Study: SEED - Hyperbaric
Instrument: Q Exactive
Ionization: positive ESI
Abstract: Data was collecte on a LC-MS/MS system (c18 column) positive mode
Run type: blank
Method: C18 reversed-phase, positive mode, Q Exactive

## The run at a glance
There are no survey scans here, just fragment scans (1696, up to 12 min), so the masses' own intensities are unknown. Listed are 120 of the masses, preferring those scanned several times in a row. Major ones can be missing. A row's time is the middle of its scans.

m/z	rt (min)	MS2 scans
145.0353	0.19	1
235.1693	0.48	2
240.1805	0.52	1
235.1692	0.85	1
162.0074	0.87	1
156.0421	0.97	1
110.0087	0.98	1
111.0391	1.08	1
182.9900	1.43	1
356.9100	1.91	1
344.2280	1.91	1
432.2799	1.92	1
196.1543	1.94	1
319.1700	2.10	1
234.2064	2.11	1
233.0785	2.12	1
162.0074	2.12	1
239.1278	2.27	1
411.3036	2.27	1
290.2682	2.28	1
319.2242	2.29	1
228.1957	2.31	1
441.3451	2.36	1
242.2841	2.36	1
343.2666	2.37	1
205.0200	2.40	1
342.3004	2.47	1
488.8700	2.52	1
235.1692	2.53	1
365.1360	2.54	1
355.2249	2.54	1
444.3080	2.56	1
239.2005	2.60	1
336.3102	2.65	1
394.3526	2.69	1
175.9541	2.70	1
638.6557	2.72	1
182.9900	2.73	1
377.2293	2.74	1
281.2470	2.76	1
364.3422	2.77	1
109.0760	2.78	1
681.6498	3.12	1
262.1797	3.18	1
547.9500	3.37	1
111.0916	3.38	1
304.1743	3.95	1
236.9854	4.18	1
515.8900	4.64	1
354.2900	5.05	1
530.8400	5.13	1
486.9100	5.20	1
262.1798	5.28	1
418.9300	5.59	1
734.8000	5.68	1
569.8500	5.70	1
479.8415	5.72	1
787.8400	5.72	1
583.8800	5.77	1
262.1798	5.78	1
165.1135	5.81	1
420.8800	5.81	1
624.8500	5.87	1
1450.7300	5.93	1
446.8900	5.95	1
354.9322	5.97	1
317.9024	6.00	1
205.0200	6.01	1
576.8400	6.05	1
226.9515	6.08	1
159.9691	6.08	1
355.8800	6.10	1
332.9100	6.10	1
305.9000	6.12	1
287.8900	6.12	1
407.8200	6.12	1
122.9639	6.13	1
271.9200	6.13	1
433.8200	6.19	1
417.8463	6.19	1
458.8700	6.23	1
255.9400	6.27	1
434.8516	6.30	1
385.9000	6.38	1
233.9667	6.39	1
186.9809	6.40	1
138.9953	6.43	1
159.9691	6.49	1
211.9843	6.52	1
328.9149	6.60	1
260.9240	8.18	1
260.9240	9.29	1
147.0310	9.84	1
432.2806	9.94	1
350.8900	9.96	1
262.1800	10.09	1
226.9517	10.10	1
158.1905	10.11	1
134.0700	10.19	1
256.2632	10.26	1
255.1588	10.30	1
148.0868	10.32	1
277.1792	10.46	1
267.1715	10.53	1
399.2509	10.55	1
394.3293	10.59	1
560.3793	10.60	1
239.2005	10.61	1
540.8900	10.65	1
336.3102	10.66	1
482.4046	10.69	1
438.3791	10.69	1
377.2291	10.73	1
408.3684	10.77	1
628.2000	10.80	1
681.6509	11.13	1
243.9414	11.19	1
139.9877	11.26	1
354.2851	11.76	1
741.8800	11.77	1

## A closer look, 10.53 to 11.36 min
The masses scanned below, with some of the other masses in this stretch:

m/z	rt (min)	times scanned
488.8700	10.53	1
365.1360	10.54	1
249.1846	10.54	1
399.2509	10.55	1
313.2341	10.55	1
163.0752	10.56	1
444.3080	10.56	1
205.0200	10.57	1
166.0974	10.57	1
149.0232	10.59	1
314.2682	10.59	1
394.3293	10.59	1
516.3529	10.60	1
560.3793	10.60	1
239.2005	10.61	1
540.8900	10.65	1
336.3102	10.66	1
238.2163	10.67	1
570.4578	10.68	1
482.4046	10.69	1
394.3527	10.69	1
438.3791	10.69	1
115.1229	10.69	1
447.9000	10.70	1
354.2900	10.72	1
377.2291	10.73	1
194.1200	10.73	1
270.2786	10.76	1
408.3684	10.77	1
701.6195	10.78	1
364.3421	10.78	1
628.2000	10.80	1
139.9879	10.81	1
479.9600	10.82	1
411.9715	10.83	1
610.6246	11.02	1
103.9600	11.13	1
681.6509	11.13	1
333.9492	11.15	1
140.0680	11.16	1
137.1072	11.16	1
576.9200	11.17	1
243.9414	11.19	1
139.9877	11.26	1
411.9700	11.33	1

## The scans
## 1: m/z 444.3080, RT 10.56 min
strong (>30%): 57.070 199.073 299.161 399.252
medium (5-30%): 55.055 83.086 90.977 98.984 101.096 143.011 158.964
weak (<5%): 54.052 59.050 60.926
Ion C20H47NO7P+, likely [M+NH4]+ of C20H43O7P; structure open. Class: Organic phosphoric acids and derivatives.
Assigned peaks:
- 399.252: C18H40O7P+ loss of C2H7N
- 299.161: C12H28O6P+
- 199.073: C6H16O5P+
- 143.011: C2H8O5P+
- 101.096: C6H13O+
- 98.984: H4O4P+
- 83.086: C6H11+
- 57.070: C4H9+
- 55.055: C4H7+

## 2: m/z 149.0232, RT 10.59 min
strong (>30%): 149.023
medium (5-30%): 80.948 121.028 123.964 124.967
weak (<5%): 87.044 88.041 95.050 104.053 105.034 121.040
Composition C8H5O3+; not identified further.

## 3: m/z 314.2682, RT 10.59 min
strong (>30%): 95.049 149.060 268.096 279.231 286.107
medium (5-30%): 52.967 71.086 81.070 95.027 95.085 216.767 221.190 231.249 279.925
Losses from the precursor: H2O + NH3 to 279.231.

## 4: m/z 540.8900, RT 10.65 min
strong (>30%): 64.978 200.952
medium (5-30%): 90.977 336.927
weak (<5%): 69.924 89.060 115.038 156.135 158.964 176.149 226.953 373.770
Reads as inorganic or metal-containing ion.

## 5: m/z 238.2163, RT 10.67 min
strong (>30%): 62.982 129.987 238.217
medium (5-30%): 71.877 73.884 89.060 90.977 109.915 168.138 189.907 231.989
No confident match or formula.

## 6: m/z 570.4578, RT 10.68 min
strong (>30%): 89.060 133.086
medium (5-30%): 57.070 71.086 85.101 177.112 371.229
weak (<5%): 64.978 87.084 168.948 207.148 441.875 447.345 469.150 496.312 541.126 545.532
Tentatively CCCCCCCCCCCCCOCCOCCOCCOCCOCCOCCOCCOCCO or a related isomer (C29H60O9, [M+NH4]+). Class: Organooxygen compounds.
Assigned peaks:
- 177.112: C8H17O4+
- 133.086: C6H13O3+
- 89.060: C4H9O2+
- 85.101: C6H13+
- 71.086: C5H11+
- 57.070: C4H9+
Structure candidates for C29H60O9 [M+NH4]+, most likely first:
- CCCCCCCCCCCCCOCCOCCOCCOCCOCCOCCOCCOCCO (0.33)
- CC(C)CCCCCCCCCCOCCOCCOCCOCCOCCOCCOCCOCCO (0.05)
- CCCCCCCCCCCC(C)OCCOCCOCCOCCOCCOCCOCCOCCO (0.04)
- other (0.58)

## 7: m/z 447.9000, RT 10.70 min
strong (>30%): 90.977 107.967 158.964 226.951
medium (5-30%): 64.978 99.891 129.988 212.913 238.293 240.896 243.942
Reads as inorganic or metal-containing ion.

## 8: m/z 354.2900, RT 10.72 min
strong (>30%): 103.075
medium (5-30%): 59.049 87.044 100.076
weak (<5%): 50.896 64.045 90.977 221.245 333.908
No confident match or formula.

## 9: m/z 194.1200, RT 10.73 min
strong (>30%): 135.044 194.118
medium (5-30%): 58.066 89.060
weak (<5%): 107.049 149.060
Ion C11H16NO2+, likely [M+H]+ of C11H15NO2; structure open.
Assigned peaks:
- 194.118: precursor
- 135.044: C8H7O2+ loss of C3H9N
- 58.066: C3H8N+
Structure candidates for C11H15NO2 [M+H]+, most likely first:
- Butyl 4-aminobenzoate, CCCCOC(=O)c1ccc(N)cc1 (0.20)
- pentyl pyridine-4-carboxylate, CCCCCOC(=O)c1ccncc1 (0.04)
- other (0.76)

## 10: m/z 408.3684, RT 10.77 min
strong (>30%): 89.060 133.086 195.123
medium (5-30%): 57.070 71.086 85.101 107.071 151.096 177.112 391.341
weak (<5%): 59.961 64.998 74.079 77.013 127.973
Tentatively 2-[2-[2-(2-tetradecoxyethoxy)ethoxy]ethoxy]ethanol, CCCCCCCCCCCCCCOCCOCCOCCOCCO or a related isomer (C22H46O5, [M+NH4]+). Class: Organooxygen compounds.
Assigned peaks:
- 391.341: C22H47O5+ loss of NH3
- 195.123: C8H19O5+
- 151.096: C6H15O4+
- 107.071: C4H11O3+
- 85.101: C6H13+
- 71.086: C5H11+
- 57.070: C4H9+
Structure candidates for C22H46O5 [M+NH4]+, most likely first:
- 2-[2-[2-(2-tetradecoxyethoxy)ethoxy]ethoxy]ethanol, CCCCCCCCCCCCCCOCCOCCOCCOCCO (0.40)
- other (0.60)

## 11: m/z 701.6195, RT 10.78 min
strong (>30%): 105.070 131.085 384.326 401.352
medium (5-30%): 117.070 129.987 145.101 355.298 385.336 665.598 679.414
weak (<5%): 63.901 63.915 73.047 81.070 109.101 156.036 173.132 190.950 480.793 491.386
Tentative composition C44H81N2O4+. Class: Fatty Acyls.
Assigned peaks:
- 665.598: C44H77N2O2+ loss of 2 H2O
- 491.386: C29H51N2O4+
- 401.352: C26H45N2O+
- 384.326: C26H42NO+
- 173.132: C13H17+
- 145.101: C11H13+
- 131.085: C10H11+
- 117.070: C9H9+
- 105.070: C8H9+
- 81.070: C6H9+
Structure candidates for C44H80N2O4 [M+H]+, most likely first:
- CCCCCCC(O)CCCCCCCCCCC(=O)NCc1cccc(CNC(=O)CCCCCCCCCCC(O)CCCCCC)c1 (0.32)
- other (0.68)

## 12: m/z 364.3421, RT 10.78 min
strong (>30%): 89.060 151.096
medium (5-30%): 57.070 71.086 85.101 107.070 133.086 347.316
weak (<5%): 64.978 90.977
Tentatively 2-[2-(2-tetradecoxyethoxy)ethoxy]ethanol, CCCCCCCCCCCCCCOCCOCCOCCO or a related isomer (C20H42O4, [M+NH4]+).
Assigned peaks:
- 347.316: C20H43O4+ loss of NH3
- 151.096: C6H15O4+
- 107.070: C4H11O3+
- 85.101: C6H13+
- 71.086: C5H11+
- 57.070: C4H9+

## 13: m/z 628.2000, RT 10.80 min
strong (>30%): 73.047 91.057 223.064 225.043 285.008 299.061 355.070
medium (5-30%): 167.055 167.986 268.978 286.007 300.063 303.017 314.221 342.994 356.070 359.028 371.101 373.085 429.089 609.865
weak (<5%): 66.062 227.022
Reads as siloxane background ion.

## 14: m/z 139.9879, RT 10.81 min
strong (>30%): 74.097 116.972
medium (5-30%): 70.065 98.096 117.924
No annotation.

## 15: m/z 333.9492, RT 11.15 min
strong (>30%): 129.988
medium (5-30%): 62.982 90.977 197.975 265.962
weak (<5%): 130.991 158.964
Reads as inorganic or metal-containing ion.

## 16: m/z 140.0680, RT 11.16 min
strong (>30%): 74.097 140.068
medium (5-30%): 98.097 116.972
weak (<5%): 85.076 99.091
No annotation.

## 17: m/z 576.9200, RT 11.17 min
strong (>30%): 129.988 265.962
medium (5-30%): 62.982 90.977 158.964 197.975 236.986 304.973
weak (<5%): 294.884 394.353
Reads as inorganic or metal-containing ion.

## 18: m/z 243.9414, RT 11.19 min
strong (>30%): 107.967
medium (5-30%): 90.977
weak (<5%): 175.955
Reads as inorganic or metal-containing ion.

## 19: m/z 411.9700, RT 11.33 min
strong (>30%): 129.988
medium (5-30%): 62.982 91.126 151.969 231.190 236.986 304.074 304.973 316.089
Reads as inorganic or metal-containing ion.

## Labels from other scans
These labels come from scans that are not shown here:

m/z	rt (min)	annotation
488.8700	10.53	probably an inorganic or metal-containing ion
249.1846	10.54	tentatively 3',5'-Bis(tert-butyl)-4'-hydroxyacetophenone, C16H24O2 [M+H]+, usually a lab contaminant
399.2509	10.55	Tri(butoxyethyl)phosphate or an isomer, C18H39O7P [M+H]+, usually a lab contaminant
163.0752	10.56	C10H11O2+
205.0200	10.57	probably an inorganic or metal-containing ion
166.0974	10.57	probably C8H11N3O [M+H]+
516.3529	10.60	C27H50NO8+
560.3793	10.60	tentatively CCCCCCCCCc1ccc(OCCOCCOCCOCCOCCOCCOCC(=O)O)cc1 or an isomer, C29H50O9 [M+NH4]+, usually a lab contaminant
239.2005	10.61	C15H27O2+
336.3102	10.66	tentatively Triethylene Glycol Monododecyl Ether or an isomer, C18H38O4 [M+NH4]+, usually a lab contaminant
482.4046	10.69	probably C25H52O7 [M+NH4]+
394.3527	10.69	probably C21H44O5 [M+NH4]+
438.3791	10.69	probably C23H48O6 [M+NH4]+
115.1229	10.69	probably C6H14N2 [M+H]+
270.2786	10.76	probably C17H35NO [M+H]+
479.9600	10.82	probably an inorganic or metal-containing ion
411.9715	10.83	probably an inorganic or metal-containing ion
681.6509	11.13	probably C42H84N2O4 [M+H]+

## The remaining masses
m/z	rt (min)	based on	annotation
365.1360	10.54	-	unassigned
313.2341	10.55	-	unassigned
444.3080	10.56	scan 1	probably C20H43O7P [M+NH4]+
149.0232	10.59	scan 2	probably C8H5O3+
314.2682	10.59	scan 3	unassigned
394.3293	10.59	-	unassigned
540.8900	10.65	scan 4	probably an inorganic or metal-containing ion
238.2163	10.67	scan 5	unassigned
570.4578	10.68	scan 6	tentatively CCCCCCCCCCCCCOCCOCCOCCOCCOCCOCCOCCOCCO or an isomer, C29H60O9 [M+NH4]+, usually a lab contaminant
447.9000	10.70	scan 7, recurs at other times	probably an inorganic or metal-containing ion (perhaps background, or a peak's tail)
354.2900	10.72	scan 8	unassigned
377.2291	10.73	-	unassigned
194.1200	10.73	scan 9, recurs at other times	probably C11H15NO2 [M+H]+ (perhaps background, or a peak's tail)
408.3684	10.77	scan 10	tentatively 2-[2-[2-(2-tetradecoxyethoxy)ethoxy]ethoxy]ethanol or an isomer, C22H46O5 [M+NH4]+, usually a lab contaminant
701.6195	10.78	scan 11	tentatively C44H81N2O4+
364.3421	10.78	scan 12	tentatively 2-[2-(2-tetradecoxyethoxy)ethoxy]ethanol or an isomer, C20H42O4 [M+NH4]+, usually a lab contaminant
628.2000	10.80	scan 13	probably a siloxane background ion
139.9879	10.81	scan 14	unassigned
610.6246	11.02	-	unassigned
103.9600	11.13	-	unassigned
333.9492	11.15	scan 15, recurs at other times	probably an inorganic or metal-containing ion (perhaps background, or a peak's tail)
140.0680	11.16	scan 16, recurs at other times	unassigned (perhaps background, or a peak's tail)
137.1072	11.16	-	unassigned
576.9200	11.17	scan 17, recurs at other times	probably an inorganic or metal-containing ion (perhaps background, or a peak's tail)
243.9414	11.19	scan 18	probably an inorganic or metal-containing ion
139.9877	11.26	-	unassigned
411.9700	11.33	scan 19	probably an inorganic or metal-containing ion